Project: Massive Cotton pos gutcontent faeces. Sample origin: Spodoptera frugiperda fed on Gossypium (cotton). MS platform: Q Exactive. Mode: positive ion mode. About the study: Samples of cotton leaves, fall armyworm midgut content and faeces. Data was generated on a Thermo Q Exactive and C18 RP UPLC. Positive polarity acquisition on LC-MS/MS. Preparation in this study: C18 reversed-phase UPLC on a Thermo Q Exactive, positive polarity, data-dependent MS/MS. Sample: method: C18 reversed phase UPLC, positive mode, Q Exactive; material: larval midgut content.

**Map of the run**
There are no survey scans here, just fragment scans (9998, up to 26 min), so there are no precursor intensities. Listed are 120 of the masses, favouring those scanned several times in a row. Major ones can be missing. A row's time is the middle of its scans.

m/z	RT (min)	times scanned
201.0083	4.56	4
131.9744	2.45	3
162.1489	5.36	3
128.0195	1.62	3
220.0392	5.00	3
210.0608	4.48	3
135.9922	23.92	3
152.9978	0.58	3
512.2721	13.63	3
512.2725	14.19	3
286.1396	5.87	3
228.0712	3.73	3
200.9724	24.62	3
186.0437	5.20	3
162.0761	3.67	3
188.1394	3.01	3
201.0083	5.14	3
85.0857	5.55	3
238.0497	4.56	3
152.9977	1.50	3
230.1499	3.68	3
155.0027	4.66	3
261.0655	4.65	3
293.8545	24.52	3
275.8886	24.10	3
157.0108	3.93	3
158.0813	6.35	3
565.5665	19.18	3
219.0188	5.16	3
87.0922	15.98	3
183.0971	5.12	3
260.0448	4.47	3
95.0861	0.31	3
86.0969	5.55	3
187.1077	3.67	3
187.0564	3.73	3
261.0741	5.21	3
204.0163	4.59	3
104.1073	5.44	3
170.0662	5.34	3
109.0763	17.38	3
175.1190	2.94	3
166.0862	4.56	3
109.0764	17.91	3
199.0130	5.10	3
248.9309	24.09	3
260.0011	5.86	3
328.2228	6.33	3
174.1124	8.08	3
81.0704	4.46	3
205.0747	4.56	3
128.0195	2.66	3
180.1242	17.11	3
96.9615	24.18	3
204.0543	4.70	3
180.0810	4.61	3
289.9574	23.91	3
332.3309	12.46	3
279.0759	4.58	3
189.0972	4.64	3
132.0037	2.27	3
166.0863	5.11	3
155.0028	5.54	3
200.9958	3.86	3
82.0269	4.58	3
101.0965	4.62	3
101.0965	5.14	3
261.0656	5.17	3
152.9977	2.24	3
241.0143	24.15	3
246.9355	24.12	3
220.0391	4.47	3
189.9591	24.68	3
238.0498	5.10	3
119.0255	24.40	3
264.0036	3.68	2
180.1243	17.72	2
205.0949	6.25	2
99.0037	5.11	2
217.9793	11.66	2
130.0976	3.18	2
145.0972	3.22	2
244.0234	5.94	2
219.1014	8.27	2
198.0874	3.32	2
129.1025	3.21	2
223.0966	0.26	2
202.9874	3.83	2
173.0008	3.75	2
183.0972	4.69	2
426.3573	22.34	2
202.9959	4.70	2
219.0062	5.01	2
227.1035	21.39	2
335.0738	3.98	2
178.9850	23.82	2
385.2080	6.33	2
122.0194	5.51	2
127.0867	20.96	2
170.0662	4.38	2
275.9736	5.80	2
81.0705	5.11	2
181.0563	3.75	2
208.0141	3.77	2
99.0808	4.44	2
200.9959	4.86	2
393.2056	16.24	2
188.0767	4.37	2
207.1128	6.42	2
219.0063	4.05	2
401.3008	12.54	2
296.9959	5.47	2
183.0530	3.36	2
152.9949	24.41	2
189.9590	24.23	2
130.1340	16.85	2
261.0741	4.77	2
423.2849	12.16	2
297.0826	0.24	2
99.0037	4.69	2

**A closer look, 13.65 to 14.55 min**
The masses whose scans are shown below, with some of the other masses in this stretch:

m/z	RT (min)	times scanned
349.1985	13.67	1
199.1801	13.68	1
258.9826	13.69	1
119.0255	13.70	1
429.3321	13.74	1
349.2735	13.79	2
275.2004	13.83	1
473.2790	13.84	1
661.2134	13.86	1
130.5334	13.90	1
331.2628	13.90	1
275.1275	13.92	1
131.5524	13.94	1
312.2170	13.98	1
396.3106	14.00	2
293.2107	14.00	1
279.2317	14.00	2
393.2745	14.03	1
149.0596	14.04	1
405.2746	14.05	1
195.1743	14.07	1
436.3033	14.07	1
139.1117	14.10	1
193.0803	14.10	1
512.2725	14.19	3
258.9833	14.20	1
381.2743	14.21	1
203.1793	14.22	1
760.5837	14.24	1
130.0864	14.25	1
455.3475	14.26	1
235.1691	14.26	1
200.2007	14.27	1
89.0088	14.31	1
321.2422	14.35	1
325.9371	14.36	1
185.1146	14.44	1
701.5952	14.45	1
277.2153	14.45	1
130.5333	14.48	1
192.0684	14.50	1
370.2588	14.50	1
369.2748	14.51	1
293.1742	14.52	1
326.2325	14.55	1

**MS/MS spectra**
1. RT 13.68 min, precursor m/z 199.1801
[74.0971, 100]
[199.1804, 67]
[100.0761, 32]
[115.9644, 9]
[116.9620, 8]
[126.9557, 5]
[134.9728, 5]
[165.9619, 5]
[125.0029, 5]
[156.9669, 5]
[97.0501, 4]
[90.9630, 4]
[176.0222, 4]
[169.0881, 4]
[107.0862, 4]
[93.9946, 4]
C11H23N2O+; most likely C11H22N2O as [M+H]+. No structure assigned. Confidence 0.89. Class: Organic carbonic acids and derivatives. This scan alone may not settle the call.
Peak formulas, by exact mass:
199.1804 = C11H23N2O+ (precursor)
100.0761 = C5H10NO+ (C6H13N lost)
74.0971 = C4H12N+
Candidates for C11H22N2O [M+H]+, with the chance of each:
3-cyclohexyl-1,1-diethylurea, CCN(CC)C(=O)NC1CCCCC1, p=18%
not listed, p=82%

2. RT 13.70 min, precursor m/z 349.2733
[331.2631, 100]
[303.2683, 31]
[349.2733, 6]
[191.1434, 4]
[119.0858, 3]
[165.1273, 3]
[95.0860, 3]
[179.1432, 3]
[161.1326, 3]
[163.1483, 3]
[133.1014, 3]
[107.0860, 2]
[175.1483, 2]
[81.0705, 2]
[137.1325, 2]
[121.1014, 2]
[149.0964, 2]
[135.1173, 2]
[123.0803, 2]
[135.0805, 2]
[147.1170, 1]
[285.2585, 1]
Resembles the [M+H]+ spectrum of FA 18:3;O (m/z 295.2268); the precursor differs by +C4H6. (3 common, 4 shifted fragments) Ion C22H37O3+, neutral C22H36O3. The scaffold is a hypothesis.
Peak formulas, by exact mass:
349.2733 = C22H37O3+ (precursor)
331.2631 = C22H35O2+ (H2O lost)
303.2683 = C21H35O+ (CH2O2 lost)
285.2585 = C21H33+ (CH2O2 + H2O lost)
179.1432 = C12H19O+
175.1483 = C13H19+
165.1273 = C11H17O+
161.1326 = C12H17+
135.1173 = C10H15+

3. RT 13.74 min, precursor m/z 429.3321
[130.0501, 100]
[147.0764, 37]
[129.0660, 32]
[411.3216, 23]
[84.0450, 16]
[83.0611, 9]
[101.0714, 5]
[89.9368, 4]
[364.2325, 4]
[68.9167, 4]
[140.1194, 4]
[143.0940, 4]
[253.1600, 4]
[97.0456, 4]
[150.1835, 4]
C23H45N2O5+; most likely C23H44N2O5 as [M+H]+. No structure assigned. Confidence 0.96. Class: Carboxylic acids and derivatives.
Peak formulas, by exact mass:
411.3216 = C23H43N2O4+ (H2O lost)
147.0764 = C5H11N2O3+
130.0501 = C5H8NO3+
129.0660 = C5H9N2O2+
101.0714 = C4H9N2O+
84.0450 = C4H6NO+
83.0611 = C4H7N2+

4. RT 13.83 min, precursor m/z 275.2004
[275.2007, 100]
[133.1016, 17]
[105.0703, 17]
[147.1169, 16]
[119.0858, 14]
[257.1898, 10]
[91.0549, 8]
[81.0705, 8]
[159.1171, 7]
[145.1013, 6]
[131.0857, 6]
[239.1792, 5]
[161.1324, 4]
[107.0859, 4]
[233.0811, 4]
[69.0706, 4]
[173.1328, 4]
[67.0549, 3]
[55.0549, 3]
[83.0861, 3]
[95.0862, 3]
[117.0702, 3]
Composition C18H27O2+; not identified further. Confidence 1.00. Class: Fatty Acyls.
Peak formulas, by exact mass:
275.2007 = C18H27O2+ (precursor)
257.1898 = C18H25O+ (H2O lost)
239.1792 = C18H23+ (2 H2O lost)
173.1328 = C13H17+
161.1324 = C12H17+
159.1171 = C12H15+
147.1169 = C11H15+
145.1013 = C11H13+
133.1016 = C10H13+
131.0857 = C10H11+
119.0858 = C9H11+
117.0702 = C9H9+
107.0859 = C8H11+
105.0703 = C8H9+
95.0862 = C7H11+
91.0549 = C7H7+
83.0861 = C6H11+
81.0705 = C6H9+
69.0706 = C5H9+
67.0549 = C5H7+
55.0549 = C4H7+

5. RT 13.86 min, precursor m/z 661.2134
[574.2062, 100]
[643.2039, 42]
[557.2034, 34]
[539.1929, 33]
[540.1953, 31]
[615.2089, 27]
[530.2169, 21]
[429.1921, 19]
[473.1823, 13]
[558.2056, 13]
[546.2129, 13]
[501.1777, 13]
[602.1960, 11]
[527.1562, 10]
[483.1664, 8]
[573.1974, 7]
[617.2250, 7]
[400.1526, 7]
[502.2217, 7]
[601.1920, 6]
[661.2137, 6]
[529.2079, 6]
Best formula C30H36ClF3N2O9 as [M+H]+; not identified further.
Peak formulas, by exact mass:
661.2137 = C30H37ClF3N2O9+ (precursor)
643.2039 = C30H35ClF3N2O8+ (H2O lost)
617.2250 = C29H37ClF3N2O7+ (CO2 lost)
615.2089 = C29H35ClF3N2O7+ (CH2O2 lost)
602.1960 = C28H35ClF2NO9+ (C2H2FN lost)
601.1920 = C28H33ClF3N2O7+ (C2H4O2 lost)
539.1929 = C27H31ClF3N2O4+

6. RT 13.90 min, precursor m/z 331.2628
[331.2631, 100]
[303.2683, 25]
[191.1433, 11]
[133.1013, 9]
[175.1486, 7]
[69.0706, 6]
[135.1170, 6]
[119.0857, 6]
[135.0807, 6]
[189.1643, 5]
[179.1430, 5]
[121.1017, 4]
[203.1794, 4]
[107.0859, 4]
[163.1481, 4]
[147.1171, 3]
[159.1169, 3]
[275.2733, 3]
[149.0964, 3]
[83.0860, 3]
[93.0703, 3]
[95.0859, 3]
Composition C22H35O2+; not identified further. Confidence 1.00.
Peak formulas, by exact mass:
331.2631 = C22H35O2+ (precursor)
303.2683 = C21H35O+ (CO lost)
275.2733 = C20H35+ (C2O2 lost)
203.1794 = C15H23+
191.1433 = C13H19O+
189.1643 = C14H21+
179.1430 = C12H19O+
175.1486 = C13H19+
163.1481 = C12H19+
159.1169 = C12H15+
149.0964 = C10H13O+
147.1171 = C11H15+
135.1170 = C10H15+
135.0807 = C9H11O+
133.1013 = C10H13+
121.1017 = C9H13+
119.0857 = C9H11+
107.0859 = C8H11+
95.0859 = C7H11+
93.0703 = C7H9+
83.0860 = C6H11+
69.0706 = C5H9+

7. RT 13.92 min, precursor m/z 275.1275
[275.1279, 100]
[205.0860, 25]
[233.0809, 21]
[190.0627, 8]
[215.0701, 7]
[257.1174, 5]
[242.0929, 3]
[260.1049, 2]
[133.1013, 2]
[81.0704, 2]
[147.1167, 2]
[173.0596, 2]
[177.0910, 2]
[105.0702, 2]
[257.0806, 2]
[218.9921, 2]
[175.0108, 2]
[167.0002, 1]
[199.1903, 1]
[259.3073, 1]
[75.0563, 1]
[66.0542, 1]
Composition C16H19O4+; not identified further. Confidence 1.00.
Peak formulas, by exact mass:
275.1279 = C16H19O4+ (precursor)
257.1174 = C16H17O3+ (H2O lost)
233.0809 = C13H13O4+ (C3H6 lost)
215.0701 = C13H11O3+ (C3H8O lost)
205.0860 = C12H13O3+ (C4H6O lost)
190.0627 = C11H10O3+•
177.0910 = C11H13O2+ (C5H6O2 lost)
173.0596 = C11H9O2+
147.1167 = C11H15+
133.1013 = C10H13+
105.0702 = C8H9+
81.0704 = C6H9+

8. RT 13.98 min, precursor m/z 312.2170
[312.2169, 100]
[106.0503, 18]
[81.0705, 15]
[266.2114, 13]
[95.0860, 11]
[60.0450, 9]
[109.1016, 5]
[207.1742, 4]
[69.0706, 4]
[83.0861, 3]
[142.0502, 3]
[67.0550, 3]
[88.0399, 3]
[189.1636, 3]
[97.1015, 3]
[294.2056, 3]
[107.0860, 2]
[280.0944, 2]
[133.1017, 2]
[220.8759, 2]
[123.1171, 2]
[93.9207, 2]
Composition C17H30NO4+; not identified further. Confidence 0.99. Class: Carboxylic acids and derivatives.
Peak formulas, by exact mass:
312.2169 = C17H30NO4+ (precursor)
266.2114 = C16H28NO2+ (CH2O2 lost)
207.1742 = C14H23O+
189.1636 = C14H21+
142.0502 = C6H8NO3+
133.1017 = C10H13+
123.1171 = C9H15+
109.1016 = C8H13+
107.0860 = C8H11+
106.0503 = C3H8NO3+
97.1015 = C7H13+
95.0860 = C7H11+
88.0399 = C3H6NO2+
83.0861 = C6H11+
81.0705 = C6H9+
69.0706 = C5H9+
67.0550 = C5H7+
60.0450 = C2H6NO+

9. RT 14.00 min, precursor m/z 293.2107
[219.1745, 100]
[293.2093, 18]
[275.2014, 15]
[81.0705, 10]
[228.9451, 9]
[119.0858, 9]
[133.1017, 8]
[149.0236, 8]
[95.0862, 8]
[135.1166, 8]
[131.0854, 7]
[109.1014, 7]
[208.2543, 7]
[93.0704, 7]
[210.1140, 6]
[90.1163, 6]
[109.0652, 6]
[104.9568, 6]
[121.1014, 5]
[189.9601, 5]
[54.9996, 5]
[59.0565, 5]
Composition C18H29O3+; not identified further. Confidence 0.96.
Peak formulas, by exact mass:
293.2093 = C18H29O3+ (precursor)
275.2014 = C18H27O2+ (H2O lost)
219.1745 = C15H23O+ (C3H6O2 lost)
135.1166 = C10H15+
133.1017 = C10H13+
131.0854 = C10H11+
121.1014 = C9H13+
119.0858 = C9H11+
109.1014 = C8H13+
109.0652 = C7H9O+
95.0862 = C7H11+
93.0704 = C7H9+
81.0705 = C6H9+

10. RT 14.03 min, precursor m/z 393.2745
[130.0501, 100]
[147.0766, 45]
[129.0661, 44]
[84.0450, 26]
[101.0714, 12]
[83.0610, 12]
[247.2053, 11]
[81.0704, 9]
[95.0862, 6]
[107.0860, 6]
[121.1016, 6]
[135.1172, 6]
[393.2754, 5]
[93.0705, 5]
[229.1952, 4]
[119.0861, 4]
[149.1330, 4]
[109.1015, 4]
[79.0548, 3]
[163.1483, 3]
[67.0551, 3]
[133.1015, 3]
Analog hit: FA 20:3 amide of glutamine | [M+H]+ | delta -42.0470 | -C3H6. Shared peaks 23, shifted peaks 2. That gives C22H36N2O4 ([M+H]+). Likely change: C3H6 fewer (shorter chain).
Peak formulas, by exact mass:
393.2754 = C22H37N2O4+ (precursor)
229.1952 = C17H25+
163.1483 = C12H19+
149.1330 = C11H17+
147.0766 = C5H11N2O3+
135.1172 = C10H15+
133.1015 = C10H13+
130.0501 = C5H8NO3+
129.0661 = C5H9N2O2+
121.1016 = C9H13+
119.0861 = C9H11+
109.1015 = C8H13+
107.0860 = C8H11+
101.0714 = C4H9N2O+
95.0862 = C7H11+
93.0705 = C7H9+
84.0450 = C4H6NO+
83.0610 = C4H7N2+
81.0704 = C6H9+
79.0548 = C6H7+
67.0551 = C5H7+

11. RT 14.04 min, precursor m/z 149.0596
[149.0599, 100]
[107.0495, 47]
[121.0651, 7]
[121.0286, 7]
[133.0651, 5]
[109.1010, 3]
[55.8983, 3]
Composition C9H9O2+; not identified further. Confidence 1.00.
Peak formulas, by exact mass:
149.0599 = C9H9O2+ (precursor)
121.0651 = C8H9O+ (CO lost)
121.0286 = C7H5O2+ (C2H4 lost)
107.0495 = C7H7O+ (C2H2O lost)

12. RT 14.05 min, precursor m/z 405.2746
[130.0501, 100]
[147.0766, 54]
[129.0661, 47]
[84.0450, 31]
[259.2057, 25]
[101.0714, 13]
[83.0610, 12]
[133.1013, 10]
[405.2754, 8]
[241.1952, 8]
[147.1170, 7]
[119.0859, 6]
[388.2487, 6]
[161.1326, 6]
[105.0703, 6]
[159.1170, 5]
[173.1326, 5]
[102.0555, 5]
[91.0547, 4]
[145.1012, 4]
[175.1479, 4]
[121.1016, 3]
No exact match. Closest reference: FA 20:4 amide of glutamine ([M+H]+ 433.3061), shifted by -28.0313 (-C2H4). (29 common, 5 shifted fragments) Likely C23H36N2O4, observed as [M+H]+. Most simply C2H4 fewer (chain two carbons shorter), position undetermined. Treat the relationship as a lead only.
Peak formulas, by exact mass:
405.2754 = C23H37N2O4+ (precursor)
259.2057 = C18H27O+
241.1952 = C18H25+
175.1479 = C13H19+
173.1326 = C13H17+
161.1326 = C12H17+
159.1170 = C12H15+
147.1170 = C11H15+
147.0766 = C5H11N2O3+
145.1012 = C11H13+
133.1013 = C10H13+
130.0501 = C5H8NO3+
129.0661 = C5H9N2O2+
121.1016 = C9H13+
119.0859 = C9H11+
105.0703 = C8H9+
102.0555 = C4H8NO2+
101.0714 = C4H9N2O+
91.0547 = C7H7+
84.0450 = C4H6NO+
83.0610 = C4H7N2+

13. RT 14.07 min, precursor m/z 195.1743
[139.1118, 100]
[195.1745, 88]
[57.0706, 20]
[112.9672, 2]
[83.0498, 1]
C13H23O+; most likely C13H22O as [M+H]+. No structure assigned. Confidence 0.90.
Peak formulas, by exact mass:
195.1745 = C13H23O+ (precursor)
139.1118 = C9H15O+ (C4H8 lost)
57.0706 = C4H9+

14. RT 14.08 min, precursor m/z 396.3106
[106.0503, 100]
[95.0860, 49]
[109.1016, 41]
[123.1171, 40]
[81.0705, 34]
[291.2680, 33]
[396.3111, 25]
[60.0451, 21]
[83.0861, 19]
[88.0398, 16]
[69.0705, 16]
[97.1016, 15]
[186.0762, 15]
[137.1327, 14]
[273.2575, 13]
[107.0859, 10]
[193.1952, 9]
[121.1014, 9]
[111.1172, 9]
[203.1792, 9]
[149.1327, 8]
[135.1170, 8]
Composition C23H42NO4+; not identified further. Confidence 0.99. Class: Carboxylic acids and derivatives.
Peak formulas, by exact mass:
396.3111 = C23H42NO4+ (precursor)
291.2680 = C20H35O+
273.2575 = C20H33+
203.1792 = C15H23+
193.1952 = C14H25+
186.0762 = C8H12NO4+
149.1327 = C11H17+
137.1327 = C10H17+
135.1170 = C10H15+
123.1171 = C9H15+
121.1014 = C9H13+
111.1172 = C8H15+
109.1016 = C8H13+
107.0859 = C8H11+
106.0503 = C3H8NO3+
97.1016 = C7H13+
95.0860 = C7H11+
88.0398 = C3H6NO2+
83.0861 = C6H11+
81.0705 = C6H9+
69.0705 = C5H9+
60.0451 = C2H6NO+

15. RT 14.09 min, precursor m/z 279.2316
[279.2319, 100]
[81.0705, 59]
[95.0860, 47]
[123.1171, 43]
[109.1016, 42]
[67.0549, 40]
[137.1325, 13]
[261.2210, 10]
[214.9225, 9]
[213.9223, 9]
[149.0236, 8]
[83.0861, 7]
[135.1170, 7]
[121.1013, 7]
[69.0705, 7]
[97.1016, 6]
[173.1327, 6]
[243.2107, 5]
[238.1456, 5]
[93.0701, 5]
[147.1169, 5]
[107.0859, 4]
Composition C18H31O2+; not identified further. Confidence 1.00. Class: Fatty Acyls.
Peak formulas, by exact mass:
279.2319 = C18H31O2+ (precursor)
243.2107 = C18H27+ (2 H2O lost)
147.1169 = C11H15+
137.1325 = C10H17+
135.1170 = C10H15+
123.1171 = C9H15+
121.1013 = C9H13+
109.1016 = C8H13+
107.0859 = C8H11+
97.1016 = C7H13+
95.0860 = C7H11+
93.0701 = C7H9+
83.0861 = C6H11+
81.0705 = C6H9+
69.0705 = C5H9+
67.0549 = C5H7+

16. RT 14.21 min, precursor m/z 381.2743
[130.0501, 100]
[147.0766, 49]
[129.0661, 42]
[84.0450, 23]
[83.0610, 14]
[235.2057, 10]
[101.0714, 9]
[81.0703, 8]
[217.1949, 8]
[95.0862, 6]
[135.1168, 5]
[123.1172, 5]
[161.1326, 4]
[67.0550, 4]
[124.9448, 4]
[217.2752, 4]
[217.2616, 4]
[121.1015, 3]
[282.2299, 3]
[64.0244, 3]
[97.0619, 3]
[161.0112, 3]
Composition C21H37N2O4+; not identified further. Confidence 0.98. Class: Carboxylic acids and derivatives.
Peak formulas, by exact mass:
235.2057 = C16H27O+
217.1949 = C16H25+
161.1326 = C12H17+
147.0766 = C5H11N2O3+
135.1168 = C10H15+
130.0501 = C5H8NO3+
129.0661 = C5H9N2O2+
123.1172 = C9H15+
101.0714 = C4H9N2O+
95.0862 = C7H11+
84.0450 = C4H6NO+
83.0610 = C4H7N2+
81.0703 = C6H9+
67.0550 = C5H7+

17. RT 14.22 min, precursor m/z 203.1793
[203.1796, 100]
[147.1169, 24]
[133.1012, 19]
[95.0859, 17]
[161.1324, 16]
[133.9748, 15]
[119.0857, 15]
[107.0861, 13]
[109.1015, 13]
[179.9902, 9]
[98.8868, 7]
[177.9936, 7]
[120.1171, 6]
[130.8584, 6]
Composition C15H23+; not identified further. Confidence 1.00.
Peak formulas, by exact mass:
203.1796 = C15H23+ (precursor)
161.1324 = C12H17+ (C3H6 lost)
147.1169 = C11H15+ (C4H8 lost)
133.1012 = C10H13+ (C5H10 lost)
119.0857 = C9H11+ (C6H12 lost)
109.1015 = C8H13+ (C7H10 lost)
107.0861 = C8H11+ (C7H12 lost)
95.0859 = C7H11+

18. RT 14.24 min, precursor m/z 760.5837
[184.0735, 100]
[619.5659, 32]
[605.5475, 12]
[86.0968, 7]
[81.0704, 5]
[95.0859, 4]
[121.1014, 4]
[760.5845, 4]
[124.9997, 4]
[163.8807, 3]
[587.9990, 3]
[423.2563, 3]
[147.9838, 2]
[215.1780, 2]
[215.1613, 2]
Composition C42H83NO8P+; not identified further. Confidence 0.99. Class: Glycerophospholipids.
Peak formulas, by exact mass:
760.5845 = C42H83NO8P+ (precursor)
619.5659 = C40H75O4+
184.0735 = C5H15NO4P+
121.1014 = C9H13+
95.0859 = C7H11+
86.0968 = C5H12N+
81.0704 = C6H9+

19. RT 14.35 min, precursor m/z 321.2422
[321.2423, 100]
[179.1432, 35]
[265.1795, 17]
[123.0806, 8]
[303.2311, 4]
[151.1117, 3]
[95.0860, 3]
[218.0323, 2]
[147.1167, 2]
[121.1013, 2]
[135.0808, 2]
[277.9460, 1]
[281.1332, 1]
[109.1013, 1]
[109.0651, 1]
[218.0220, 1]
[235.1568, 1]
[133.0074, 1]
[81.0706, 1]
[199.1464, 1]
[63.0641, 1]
Composition C20H33O3+; not identified further. Confidence 0.99.
Peak formulas, by exact mass:
321.2423 = C20H33O3+ (precursor)
179.1432 = C12H19O+
151.1117 = C10H15O+
147.1167 = C11H15+
135.0808 = C9H11O+
123.0806 = C8H11O+
121.1013 = C9H13+
109.1013 = C8H13+
109.0651 = C7H9O+
95.0860 = C7H11+

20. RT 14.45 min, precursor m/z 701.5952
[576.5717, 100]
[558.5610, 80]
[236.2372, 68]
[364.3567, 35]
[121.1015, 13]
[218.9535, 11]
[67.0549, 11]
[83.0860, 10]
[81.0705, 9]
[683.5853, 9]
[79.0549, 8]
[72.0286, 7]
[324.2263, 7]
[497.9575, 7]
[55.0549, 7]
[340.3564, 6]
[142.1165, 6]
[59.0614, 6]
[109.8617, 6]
Low-mass fragments fit 121.1015 C9H13+, 83.0860 C6H11+, 81.0705 C6H9+, 79.0549 C6H7+, 67.0549 C5H7+, 55.0549 C4H7+. No formula scored well. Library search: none.

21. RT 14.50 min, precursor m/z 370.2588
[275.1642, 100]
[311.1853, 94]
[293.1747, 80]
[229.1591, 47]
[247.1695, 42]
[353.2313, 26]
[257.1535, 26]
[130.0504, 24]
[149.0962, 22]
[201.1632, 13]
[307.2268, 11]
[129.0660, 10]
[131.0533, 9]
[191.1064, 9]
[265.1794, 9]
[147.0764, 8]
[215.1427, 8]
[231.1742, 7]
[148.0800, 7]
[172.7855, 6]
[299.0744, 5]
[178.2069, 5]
Composition C20H36NO5+; not identified further. Confidence 0.96.
Peak formulas, by exact mass:
311.1853 = C17H27O5+ (C3H9N lost)
307.2268 = C19H31O3+ (CH5NO2 lost)
293.1747 = C17H25O4+
275.1642 = C17H23O3+
257.1535 = C17H21O2+
191.1064 = C12H15O2+
149.0962 = C10H13O+

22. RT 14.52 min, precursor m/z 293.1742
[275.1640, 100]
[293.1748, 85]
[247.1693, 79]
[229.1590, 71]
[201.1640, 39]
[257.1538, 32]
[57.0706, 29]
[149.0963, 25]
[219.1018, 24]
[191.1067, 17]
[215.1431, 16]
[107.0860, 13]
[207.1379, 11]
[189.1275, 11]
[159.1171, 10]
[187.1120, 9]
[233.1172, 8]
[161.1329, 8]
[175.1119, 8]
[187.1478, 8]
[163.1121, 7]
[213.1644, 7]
Composition C17H25O4+; not identified further. Confidence 1.00.
Peak formulas, by exact mass:
293.1748 = C17H25O4+ (precursor)
275.1640 = C17H23O3+ (H2O lost)
257.1538 = C17H21O2+ (2 H2O lost)
247.1693 = C16H23O2+ (CH2O2 lost)
233.1172 = C14H17O3+ (C3H8O lost)
229.1590 = C16H21O+ (CH2O2 + H2O lost)
219.1018 = C13H15O3+ (C4H10O lost)
215.1431 = C15H19O+ (C2H6O3 lost)
213.1644 = C16H21+ (CH4O4 lost)
207.1379 = C13H19O2+ (C4H6O2 lost)
201.1640 = C15H21+ (C2H4O4 lost)
191.1067 = C12H15O2+
189.1275 = C13H17O+
187.1478 = C14H19+
187.1120 = C13H15O+
175.1119 = C12H15O+
163.1121 = C11H15O+
161.1329 = C12H17+
159.1171 = C12H15+
149.0963 = C10H13O+
107.0860 = C8H11+
57.0706 = C4H9+

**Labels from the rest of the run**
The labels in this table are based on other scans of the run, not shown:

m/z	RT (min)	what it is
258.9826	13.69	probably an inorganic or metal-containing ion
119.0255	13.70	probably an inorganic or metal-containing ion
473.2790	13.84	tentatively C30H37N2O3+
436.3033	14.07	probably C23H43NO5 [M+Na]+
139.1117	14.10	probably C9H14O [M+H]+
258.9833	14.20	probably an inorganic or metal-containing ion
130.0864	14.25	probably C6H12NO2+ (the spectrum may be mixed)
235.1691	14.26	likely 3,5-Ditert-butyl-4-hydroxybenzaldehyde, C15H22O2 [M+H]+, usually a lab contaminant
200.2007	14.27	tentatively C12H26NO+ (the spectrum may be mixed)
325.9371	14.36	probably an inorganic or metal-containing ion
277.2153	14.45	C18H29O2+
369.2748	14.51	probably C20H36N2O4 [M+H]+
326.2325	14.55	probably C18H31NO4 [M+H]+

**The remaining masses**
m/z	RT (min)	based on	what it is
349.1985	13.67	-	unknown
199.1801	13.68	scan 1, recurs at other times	probably C11H22N2O [M+H]+ (perhaps background, or a peak's tail)
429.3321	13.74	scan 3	probably C23H44N2O5 [M+H]+
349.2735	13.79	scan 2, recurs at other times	probably C22H36O3 [M+H]+ (perhaps background, or a peak's tail)
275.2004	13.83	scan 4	C18H27O2+
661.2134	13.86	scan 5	probably C30H36ClF3N2O9 [M+H]+
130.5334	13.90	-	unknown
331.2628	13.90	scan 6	C22H35O2+
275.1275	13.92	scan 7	C16H19O4+
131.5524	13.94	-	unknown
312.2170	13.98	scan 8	C17H30NO4+
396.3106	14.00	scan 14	C23H42NO4+
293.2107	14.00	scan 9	C18H29O3+
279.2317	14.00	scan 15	C18H31O2+
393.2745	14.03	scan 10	probably C22H36N2O4 [M+H]+
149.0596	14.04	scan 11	C9H9O2+
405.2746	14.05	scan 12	probably C23H36N2O4 [M+H]+
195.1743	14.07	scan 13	probably C13H22O [M+H]+
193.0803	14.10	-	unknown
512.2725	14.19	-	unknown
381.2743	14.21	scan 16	C21H37N2O4+
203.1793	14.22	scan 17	C15H23+
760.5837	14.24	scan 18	C42H83NO8P+
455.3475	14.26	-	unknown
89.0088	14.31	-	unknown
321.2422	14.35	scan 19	C20H33O3+
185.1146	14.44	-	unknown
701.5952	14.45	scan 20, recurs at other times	unknown (perhaps background, or a peak's tail)
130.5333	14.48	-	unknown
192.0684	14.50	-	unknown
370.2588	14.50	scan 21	C20H36NO5+
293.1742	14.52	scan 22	C17H25O4+